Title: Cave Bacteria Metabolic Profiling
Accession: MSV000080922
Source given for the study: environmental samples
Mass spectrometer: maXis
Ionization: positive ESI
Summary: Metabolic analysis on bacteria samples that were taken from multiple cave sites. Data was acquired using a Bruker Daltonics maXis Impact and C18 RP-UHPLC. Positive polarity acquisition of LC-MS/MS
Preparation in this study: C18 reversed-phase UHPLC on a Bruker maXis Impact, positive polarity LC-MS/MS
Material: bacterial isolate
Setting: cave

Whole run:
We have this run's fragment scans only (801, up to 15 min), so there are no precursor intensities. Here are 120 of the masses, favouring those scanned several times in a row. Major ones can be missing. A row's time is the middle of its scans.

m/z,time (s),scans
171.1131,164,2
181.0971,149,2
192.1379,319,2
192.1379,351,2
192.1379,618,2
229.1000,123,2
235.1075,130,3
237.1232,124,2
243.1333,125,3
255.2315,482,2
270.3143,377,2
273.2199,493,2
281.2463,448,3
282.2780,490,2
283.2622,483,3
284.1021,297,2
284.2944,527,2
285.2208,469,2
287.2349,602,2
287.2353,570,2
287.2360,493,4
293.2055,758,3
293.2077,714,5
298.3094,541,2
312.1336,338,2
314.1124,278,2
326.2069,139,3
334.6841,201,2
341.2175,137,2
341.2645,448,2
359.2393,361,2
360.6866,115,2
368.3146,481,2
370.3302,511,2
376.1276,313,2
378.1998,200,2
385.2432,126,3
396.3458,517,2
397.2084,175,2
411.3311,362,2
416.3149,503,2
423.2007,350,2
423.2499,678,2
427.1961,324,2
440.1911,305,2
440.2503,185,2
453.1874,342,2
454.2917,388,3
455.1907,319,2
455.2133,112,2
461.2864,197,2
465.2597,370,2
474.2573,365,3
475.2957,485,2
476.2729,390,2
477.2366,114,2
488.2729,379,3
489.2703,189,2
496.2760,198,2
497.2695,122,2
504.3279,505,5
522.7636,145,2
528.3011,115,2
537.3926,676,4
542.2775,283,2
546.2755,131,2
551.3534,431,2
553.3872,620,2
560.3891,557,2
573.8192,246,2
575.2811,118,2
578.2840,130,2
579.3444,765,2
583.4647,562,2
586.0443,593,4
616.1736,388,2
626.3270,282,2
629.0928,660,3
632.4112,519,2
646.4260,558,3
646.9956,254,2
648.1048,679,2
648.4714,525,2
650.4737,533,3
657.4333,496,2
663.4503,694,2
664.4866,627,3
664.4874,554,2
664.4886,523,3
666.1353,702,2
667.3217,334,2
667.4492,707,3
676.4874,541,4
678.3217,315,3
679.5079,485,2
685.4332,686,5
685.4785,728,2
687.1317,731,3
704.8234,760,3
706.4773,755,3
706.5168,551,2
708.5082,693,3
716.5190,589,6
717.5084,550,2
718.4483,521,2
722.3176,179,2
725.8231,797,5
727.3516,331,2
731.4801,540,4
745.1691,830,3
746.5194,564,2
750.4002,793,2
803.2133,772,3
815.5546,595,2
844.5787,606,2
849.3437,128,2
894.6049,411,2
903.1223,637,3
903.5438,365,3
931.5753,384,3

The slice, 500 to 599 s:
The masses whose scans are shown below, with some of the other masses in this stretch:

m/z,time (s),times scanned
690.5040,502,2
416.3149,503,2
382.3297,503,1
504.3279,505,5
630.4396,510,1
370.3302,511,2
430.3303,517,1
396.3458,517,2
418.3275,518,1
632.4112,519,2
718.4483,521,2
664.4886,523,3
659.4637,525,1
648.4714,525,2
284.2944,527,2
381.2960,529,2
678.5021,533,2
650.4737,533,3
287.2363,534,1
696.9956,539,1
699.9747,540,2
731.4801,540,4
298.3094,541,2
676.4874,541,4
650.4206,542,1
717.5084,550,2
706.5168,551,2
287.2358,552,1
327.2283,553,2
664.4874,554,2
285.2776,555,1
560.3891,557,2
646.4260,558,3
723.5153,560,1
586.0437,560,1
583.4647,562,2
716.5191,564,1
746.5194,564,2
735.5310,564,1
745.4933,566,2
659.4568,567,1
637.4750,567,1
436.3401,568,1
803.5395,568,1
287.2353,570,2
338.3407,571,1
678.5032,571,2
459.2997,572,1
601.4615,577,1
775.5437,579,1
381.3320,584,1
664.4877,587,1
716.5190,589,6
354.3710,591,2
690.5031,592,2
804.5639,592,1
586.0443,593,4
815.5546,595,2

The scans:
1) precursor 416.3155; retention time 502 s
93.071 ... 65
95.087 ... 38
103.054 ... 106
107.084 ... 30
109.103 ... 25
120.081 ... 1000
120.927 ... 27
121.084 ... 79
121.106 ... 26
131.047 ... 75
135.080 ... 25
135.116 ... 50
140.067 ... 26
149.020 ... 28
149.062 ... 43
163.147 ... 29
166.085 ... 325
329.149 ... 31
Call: Tentatively the lipid FA 17:1 amide of phenylalanine (C26H41NO3, [M+H]+).
Assigned peaks: 93.071: C7H9+; 103.054: C8H7+; 120.081: C8H10N+; 131.047: C9H7O+; 135.116: C10H15+; 149.062: C9H9O2+; 166.085: C9H12NO2+

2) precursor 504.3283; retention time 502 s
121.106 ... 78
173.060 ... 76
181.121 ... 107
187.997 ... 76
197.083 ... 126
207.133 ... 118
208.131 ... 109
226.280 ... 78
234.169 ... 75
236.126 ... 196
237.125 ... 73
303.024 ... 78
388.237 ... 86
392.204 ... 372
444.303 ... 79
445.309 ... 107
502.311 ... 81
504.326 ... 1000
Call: C27H47NNaO6+; most likely C27H47NO6 as [M+Na]+. No structure assigned. A better scan would help confirm this.
Assigned peaks: 173.060: C11H9O2+; 197.083: C10H13O4+; 208.131: C10H19NNaO2+; 234.169: C11H24NO4+; 392.204: C19H31NNaO6+ loss of C8H16; 504.326: C27H47NNaO6+ (precursor)

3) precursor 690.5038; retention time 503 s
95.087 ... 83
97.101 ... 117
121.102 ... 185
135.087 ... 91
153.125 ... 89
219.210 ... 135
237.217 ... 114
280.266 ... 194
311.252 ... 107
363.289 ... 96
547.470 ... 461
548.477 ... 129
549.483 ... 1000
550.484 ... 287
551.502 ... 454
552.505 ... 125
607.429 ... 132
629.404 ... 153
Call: Lipid: PE 32:1 (C37H72NO8P, [M+H]+). Only the total of carbons and double bonds is known.
Assigned peaks: 95.087: C7H11+; 97.101: C7H13+; 121.102: C9H13+; 219.210: C16H27+; 280.266: C18H34NO+; 363.289: C23H39O3+; 548.477: C31H67NO4P+ loss of C6H6O4; 607.429: C32H64O8P+ loss of C5H9N

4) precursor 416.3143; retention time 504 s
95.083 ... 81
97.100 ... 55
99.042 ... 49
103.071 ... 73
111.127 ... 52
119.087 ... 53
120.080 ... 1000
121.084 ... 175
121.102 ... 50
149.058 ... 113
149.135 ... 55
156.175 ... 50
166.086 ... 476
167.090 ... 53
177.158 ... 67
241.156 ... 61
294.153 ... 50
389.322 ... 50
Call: C26H42NO3+; most likely C26H41NO3 as [M+H]+. No structure assigned. Likely class: Carboxylic acids and derivatives.
Assigned peaks: 97.100: C7H13+; 99.042: C5H7O2+; 119.087: C9H11+; 120.080: C8H10N+; 121.102: C9H13+; 149.058: C9H9O2+; 156.175: C10H22N+; 166.086: C9H12NO2+

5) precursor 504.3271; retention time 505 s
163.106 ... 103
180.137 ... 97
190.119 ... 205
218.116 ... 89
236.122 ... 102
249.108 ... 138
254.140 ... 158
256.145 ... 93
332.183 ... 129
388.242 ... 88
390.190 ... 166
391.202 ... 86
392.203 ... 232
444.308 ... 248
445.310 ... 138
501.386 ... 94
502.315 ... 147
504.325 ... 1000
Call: C27H47NNaO6+; most likely C27H47NO6 as [M+Na]+. No structure assigned. A better scan would help confirm this.
Assigned peaks: 190.119: C10H17NNaO+; 249.108: C12H18NaO4+; 254.140: C13H20NO4+; 332.183: C17H27NNaO4+ loss of C10H20O2; 388.242: C21H35NNaO4+ loss of C6H12O2; 390.190: C19H29NNaO6+ loss of C8H18; 392.203: C19H31NNaO6+ loss of C8H16; 444.308: C25H43NNaO4+ loss of C2H4O2; 504.325: C27H47NNaO6+ (precursor)

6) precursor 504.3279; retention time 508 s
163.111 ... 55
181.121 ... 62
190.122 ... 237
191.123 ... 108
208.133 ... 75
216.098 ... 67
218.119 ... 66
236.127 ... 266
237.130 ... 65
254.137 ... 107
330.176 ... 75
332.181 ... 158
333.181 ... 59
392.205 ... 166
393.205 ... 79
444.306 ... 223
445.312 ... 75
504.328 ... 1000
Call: Best ion formula, uncertain: C27H47NNaO6+.
Assigned peaks: 216.098: C11H15NNaO2+; 218.119: C13H16NO2+; 332.181: C17H27NNaO4+ loss of C10H20O2; 392.205: C19H31NNaO6+ loss of C8H16; 444.306: C25H43NNaO4+ loss of C2H4O2; 504.328: C27H47NNaO6+ (precursor)

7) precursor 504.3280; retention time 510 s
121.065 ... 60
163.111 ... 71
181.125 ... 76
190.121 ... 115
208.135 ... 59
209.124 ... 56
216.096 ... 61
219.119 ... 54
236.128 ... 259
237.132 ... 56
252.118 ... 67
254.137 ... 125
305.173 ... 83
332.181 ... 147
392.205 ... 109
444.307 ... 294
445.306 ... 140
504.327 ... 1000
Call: C27H47NNaO6+; most likely C27H47NO6 as [M+Na]+. No structure assigned. A better scan would help confirm this.
Assigned peaks: 121.065: C8H9O+; 208.135: C12H18NO2+; 219.119: C17H15+; 252.118: C11H19NNaO4+; 332.181: C17H27NNaO4+ loss of C10H20O2; 392.205: C19H31NNaO6+ loss of C8H16; 444.307: C25H43NNaO4+ loss of C2H4O2; 504.327: C27H47NNaO6+ (precursor)

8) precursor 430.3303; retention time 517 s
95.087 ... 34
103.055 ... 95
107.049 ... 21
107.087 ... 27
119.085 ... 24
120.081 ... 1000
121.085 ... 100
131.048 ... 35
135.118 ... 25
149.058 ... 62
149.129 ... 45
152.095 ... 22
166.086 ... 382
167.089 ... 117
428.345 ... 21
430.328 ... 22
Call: C27H44NO3+; most likely C27H43NO3 as [M+H]+. No structure assigned.
Assigned peaks: 103.055: C8H7+; 120.081: C8H10N+; 149.058: C9H9O2+; 166.086: C9H12NO2+; 430.328: C27H44NO3+ (precursor)

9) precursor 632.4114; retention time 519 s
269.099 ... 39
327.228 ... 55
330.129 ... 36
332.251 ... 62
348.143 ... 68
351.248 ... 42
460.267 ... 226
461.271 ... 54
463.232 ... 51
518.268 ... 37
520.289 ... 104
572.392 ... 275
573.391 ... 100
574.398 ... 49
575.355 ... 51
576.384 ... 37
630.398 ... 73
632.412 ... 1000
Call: Best ion formula, uncertain: C34H59NNaO8+. A better scan would help confirm this.
Assigned peaks: 327.228: C20H32NaO2+; 348.143: C16H23NNaO6+; 351.248: C19H36NaO4+; 460.267: C24H39NNaO6+ loss of C10H20O2; 463.232: C23H36NaO8+ loss of C11H23N; 518.268: C26H41NNaO8+ loss of C8H18; 520.289: C26H43NNaO8+ loss of C8H16; 572.392: C32H55NNaO6+ loss of C2H4O2; 575.355: C31H52NaO8+ loss of C3H7N; 632.412: C34H59NNaO8+ (precursor)

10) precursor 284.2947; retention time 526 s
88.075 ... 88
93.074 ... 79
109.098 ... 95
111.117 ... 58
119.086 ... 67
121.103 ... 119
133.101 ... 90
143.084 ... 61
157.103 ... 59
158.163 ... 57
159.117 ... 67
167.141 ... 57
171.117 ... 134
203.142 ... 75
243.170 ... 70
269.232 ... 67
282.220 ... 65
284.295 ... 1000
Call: Best ion formula, uncertain: C18H38NO+.

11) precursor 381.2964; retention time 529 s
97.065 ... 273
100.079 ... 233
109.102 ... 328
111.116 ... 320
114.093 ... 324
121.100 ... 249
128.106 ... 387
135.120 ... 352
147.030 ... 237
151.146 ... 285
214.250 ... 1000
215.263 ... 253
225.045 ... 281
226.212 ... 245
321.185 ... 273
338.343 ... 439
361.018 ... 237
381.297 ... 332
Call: Small ions: 111.116 C8H15+, 109.102 C8H13+. No formula scored well. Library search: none.

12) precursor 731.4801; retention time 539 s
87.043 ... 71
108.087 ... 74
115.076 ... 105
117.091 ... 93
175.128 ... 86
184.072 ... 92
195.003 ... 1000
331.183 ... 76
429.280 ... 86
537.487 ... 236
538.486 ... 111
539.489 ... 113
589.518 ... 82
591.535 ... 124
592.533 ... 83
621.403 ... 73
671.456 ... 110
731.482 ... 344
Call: C37H73NaO10P+; most likely C37H73O10P as [M+Na]+. No structure assigned.
Assigned peaks: 87.043: C4H7O2+; 115.076: C6H11O2+; 117.091: C6H13O2+; 195.003: C3H9NaO6P+; 589.518: C36H70NaO4+ loss of CH3O6P; 591.535: C36H72NaO4+ loss of CHO6P; 671.456: C35H69NaO8P+ loss of C2H4O2; 731.482: C37H73NaO10P+ (precursor)

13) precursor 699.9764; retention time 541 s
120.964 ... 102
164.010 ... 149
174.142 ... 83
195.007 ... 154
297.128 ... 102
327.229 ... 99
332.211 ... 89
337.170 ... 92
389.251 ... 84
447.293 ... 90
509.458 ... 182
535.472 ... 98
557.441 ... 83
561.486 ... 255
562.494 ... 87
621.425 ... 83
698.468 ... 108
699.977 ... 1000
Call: No formula scored well. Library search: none.

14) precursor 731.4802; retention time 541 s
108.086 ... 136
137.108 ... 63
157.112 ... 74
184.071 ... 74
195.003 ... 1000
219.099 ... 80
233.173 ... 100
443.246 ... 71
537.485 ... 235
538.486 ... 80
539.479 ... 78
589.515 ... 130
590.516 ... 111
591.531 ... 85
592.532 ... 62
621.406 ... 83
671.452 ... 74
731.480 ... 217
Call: C37H73NaO10P+; most likely C37H73O10P as [M+Na]+. No structure assigned. Likely class: Glycerophospholipids.
Assigned peaks: 195.003: C3H9NaO6P+; 233.173: C12H25O4+; 443.246: C19H40O9P+; 731.480: C37H73NaO10P+ (precursor)

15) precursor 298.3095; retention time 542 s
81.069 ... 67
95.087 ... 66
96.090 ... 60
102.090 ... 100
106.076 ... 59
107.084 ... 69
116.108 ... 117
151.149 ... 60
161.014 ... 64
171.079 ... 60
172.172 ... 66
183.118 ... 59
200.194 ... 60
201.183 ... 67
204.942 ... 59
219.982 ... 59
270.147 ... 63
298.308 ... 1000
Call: Best ion formula, uncertain: C19H40NO+.

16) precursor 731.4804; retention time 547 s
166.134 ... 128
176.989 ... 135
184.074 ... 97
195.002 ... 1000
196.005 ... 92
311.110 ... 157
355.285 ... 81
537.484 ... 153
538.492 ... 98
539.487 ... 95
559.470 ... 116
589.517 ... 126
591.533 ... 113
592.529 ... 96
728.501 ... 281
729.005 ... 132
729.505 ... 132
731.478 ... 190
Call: C37H73NaO10P+; most likely C37H73O10P as [M+Na]+. No structure assigned.
Assigned peaks: 195.002: C3H9NaO6P+; 589.517: C36H70NaO4+ loss of CH3O6P; 591.533: C36H72NaO4+ loss of CHO6P; 731.478: C37H73NaO10P+ (precursor)

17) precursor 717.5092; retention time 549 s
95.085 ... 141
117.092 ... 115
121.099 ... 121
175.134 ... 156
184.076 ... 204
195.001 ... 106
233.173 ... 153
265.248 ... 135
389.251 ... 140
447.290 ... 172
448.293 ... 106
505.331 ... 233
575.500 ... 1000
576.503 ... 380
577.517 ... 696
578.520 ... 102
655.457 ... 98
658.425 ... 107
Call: C39H74O9P+; most likely C39H73O9P as [M+H]+. No structure assigned.
Assigned peaks: 95.085: C7H11+; 117.092: C6H13O2+; 175.134: C9H19O3+; 233.173: C12H25O4+; 447.290: C23H44O6P+; 505.331: C26H50O7P+

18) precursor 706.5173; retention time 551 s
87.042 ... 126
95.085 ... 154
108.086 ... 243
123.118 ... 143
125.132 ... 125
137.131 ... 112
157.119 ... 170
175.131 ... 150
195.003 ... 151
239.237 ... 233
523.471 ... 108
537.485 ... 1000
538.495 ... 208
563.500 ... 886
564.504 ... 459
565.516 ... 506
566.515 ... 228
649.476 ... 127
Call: Small ions: 125.132 C9H17+, 123.118 C9H15+. No formula scored well. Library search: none.

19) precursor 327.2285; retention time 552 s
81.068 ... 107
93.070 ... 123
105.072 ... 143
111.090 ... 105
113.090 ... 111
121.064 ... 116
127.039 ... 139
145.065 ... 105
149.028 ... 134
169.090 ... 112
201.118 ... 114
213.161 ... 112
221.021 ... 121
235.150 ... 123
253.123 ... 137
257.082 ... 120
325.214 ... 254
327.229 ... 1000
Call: Best ion formula, uncertain: C20H32NaO2+. Another ion of the same compound would help confirm this.

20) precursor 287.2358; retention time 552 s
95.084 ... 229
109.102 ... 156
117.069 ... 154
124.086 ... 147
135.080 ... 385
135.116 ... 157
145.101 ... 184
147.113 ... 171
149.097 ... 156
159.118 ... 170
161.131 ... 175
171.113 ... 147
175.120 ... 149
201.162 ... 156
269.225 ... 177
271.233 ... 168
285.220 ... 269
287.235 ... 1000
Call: Best ion formula, uncertain: C20H31O+.
Assigned peaks: 95.084: C7H11+ loss of C13H20O; 109.102: C8H13+ loss of C12H18O; 117.069: C9H9+ loss of C11H22O; 135.080: C9H11O+ loss of C11H20; 135.116: C10H15+ loss of C10H16O; 145.101: C11H13+ loss of C9H18O; 149.097: C10H13O+ loss of C10H18; 159.118: C12H15+ loss of C8H16O; 161.131: C12H17+ loss of C8H14O; 201.162: C15H21+ loss of C5H10O; 269.225: C20H29+ loss of H2O; 287.235: C20H31O+ (precursor)

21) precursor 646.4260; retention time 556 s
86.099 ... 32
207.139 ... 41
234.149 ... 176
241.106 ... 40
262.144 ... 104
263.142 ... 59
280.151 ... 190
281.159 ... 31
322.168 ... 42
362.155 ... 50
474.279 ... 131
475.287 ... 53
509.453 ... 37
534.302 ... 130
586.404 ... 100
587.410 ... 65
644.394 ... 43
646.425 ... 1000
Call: Best ion formula, uncertain: C35H61NNaO8+. A better scan would help confirm this.
Assigned peaks: 207.139: C13H19O2+; 280.151: C13H23NNaO4+; 281.159: C12H25O7+; 322.168: C17H24NO5+; 362.155: C17H25NNaO6+; 474.279: C25H41NNaO6+ loss of C10H20O2; 509.453: C32H61O4+ loss of C3NNaO4; 534.302: C27H45NNaO8+ loss of C8H16; 586.404: C33H57NNaO6+ loss of C2H4O2; 646.425: C35H61NNaO8+ (precursor)

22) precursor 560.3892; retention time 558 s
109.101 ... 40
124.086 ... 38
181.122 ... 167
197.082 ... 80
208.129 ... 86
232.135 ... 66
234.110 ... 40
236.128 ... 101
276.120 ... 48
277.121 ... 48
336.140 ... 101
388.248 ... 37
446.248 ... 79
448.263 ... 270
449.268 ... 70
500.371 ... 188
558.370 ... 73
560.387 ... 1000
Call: Best ion formula, uncertain: C31H55NNaO6+. A better scan would help confirm this.
Assigned peaks: 109.101: C8H13+; 181.122: C11H17O2+; 197.082: C10H13O4+; 208.129: C10H19NNaO2+; 232.135: C14H18NO2+; 276.120: C13H19NNaO4+; 336.140: C15H23NNaO6+; 388.248: C21H35NNaO4+ loss of C10H20O2; 446.248: C23H37NNaO6+ loss of C8H18; 448.263: C23H39NNaO6+ loss of C8H16; 500.371: C29H51NNaO4+ loss of C2H4O2; 560.387: C31H55NNaO6+ (precursor)

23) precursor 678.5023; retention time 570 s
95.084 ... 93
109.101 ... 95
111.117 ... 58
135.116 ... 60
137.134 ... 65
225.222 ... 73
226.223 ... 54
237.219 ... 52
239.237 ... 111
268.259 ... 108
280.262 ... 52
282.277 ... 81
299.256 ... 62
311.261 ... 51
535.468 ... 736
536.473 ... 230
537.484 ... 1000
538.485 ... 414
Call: C36H73NO8P+; most likely C36H72NO8P as [M+H]+. No structure assigned.
Assigned peaks: 95.084: C7H11+; 109.101: C8H13+; 111.117: C8H15+; 135.116: C10H15+; 137.134: C10H17+; 225.222: C15H29O+; 237.219: C16H29O+; 239.237: C16H31O+; 280.262: C18H34NO+; 282.277: C18H36NO+; 299.256: C18H35O3+; 537.484: C34H65O4+ loss of C2H8NO4P

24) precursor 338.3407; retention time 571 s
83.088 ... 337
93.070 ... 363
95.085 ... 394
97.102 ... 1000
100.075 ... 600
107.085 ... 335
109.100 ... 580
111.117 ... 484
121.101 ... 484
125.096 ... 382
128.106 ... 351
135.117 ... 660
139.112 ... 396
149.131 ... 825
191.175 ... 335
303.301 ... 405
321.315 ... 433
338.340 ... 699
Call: Composition C22H44NO+; not identified further.
Assigned peaks: 93.070: C7H9+; 95.085: C7H11+; 97.102: C7H13+; 100.075: C5H10NO+; 107.085: C8H11+; 109.100: C8H13+; 111.117: C8H15+; 121.101: C9H13+; 125.096: C8H13O+; 128.106: C7H14NO+; 135.117: C10H15+; 139.112: C9H15O+ loss of C13H29N; 149.131: C11H17+; 321.315: C22H41O+ loss of NH3; 338.340: C22H44NO+ (precursor)

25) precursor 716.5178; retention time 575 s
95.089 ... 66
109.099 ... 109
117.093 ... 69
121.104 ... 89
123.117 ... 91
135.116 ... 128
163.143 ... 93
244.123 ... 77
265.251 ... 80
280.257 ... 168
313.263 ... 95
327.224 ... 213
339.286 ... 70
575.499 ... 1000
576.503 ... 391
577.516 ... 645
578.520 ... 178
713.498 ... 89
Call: Composition C39H75NO8P+; not identified further.
Assigned peaks: 117.093: C6H13O2+; 123.117: C9H15+; 135.116: C10H15+; 265.251: C18H33O+; 339.286: C21H39O3+

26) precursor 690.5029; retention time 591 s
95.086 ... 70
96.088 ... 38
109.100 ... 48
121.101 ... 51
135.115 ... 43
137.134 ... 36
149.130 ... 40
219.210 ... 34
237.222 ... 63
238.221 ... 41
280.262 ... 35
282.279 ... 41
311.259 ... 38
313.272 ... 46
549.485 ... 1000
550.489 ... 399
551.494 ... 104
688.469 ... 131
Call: phosphatidylethanolamine; PE 32:1; C37H72NO8P; [M+H]+.
Assigned peaks: 95.086: C7H11+; 109.100: C8H13+; 121.101: C9H13+; 135.115: C10H15+; 237.222: C16H29O+; 282.279: C18H36NO+; 313.272: C19H37O3+; 549.485: C35H65O4+ loss of C2H8NO4P

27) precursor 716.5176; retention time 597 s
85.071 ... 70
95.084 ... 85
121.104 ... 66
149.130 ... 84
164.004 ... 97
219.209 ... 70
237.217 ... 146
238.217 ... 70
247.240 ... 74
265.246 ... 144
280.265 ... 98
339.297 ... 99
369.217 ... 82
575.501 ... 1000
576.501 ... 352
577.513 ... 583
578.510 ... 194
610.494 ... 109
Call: Composition C39H75NO8P+; not identified further. Likely class: Glycerophospholipids.
Assigned peaks: 219.209: C16H27+; 238.217: C15H28NO+; 247.240: C18H31+; 280.265: C18H34NO+; 575.501: C37H67O4+ loss of C2H8NO4P; 610.494: C36H69NO4P+ loss of C3H6O4

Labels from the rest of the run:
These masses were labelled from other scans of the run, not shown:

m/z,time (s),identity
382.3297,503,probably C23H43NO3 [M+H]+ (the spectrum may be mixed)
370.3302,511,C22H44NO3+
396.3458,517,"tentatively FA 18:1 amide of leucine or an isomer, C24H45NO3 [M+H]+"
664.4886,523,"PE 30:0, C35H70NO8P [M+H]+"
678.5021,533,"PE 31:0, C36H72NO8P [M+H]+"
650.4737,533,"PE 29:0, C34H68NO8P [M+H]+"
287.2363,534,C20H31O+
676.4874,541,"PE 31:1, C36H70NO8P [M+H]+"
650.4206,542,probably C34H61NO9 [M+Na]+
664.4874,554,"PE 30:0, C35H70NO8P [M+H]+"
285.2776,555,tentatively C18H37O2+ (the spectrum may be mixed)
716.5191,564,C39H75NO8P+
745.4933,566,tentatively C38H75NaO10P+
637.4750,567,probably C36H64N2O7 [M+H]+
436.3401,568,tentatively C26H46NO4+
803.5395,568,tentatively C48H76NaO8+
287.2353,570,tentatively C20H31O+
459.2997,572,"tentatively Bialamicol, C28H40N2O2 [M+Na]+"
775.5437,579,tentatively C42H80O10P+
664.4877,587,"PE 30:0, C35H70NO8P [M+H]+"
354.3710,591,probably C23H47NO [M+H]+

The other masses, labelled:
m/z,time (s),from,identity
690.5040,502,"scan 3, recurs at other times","PE 32:1, C37H72NO8P [M+H]+ (perhaps background, or a peak's tail)"
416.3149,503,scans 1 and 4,"tentatively FA 17:1 amide of phenylalanine, C26H41NO3 [M+H]+"
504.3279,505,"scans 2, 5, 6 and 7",probably C27H47NO6 [M+Na]+
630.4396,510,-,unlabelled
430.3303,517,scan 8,probably C27H43NO3 [M+H]+
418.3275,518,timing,probably [M+Na]+ of the molecule that gives 396.3458 (tentatively FA 18:1 amide of leucine or an isomer)
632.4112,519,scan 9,tentatively C34H59NNaO8+
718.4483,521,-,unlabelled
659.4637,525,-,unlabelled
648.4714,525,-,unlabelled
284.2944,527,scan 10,tentatively C18H38NO+
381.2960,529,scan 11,unlabelled
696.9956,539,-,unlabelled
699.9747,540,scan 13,unlabelled
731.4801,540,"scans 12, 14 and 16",probably C37H73O10P [M+Na]+
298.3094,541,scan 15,tentatively C19H40NO+
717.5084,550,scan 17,probably C39H73O9P [M+H]+
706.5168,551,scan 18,unlabelled
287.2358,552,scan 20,tentatively C20H31O+
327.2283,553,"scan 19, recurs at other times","tentatively C20H32NaO2+ (perhaps background, or a peak's tail)"
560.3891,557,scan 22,tentatively C31H55NNaO6+
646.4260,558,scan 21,tentatively C35H61NNaO8+
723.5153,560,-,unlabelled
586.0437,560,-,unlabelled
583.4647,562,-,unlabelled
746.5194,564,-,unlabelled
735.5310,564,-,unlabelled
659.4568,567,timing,probably [M+Na]+ of the molecule that gives 637.4750 (C36H64N2O7)
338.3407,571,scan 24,C22H44NO+
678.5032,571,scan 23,probably C36H72NO8P [M+H]+
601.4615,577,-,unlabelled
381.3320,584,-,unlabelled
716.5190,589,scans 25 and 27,C39H75NO8P+
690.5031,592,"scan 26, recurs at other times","PE 32:1, C37H72NO8P [M+H]+ (perhaps background, or a peak's tail)"
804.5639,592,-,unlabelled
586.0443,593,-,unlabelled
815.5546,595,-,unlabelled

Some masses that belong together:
- At 517 s, 2 masses probably come from one molecule, tentatively FA 18:1 amide of leucine or an isomer (C24H45NO3): 396.3458 [M+H]+ and 418.3275 [M+Na]+.
- At 567 s, 2 masses probably come from one molecule, C36H64N2O7: 637.4750 [M+H]+ and 659.4568 [M+Na]+.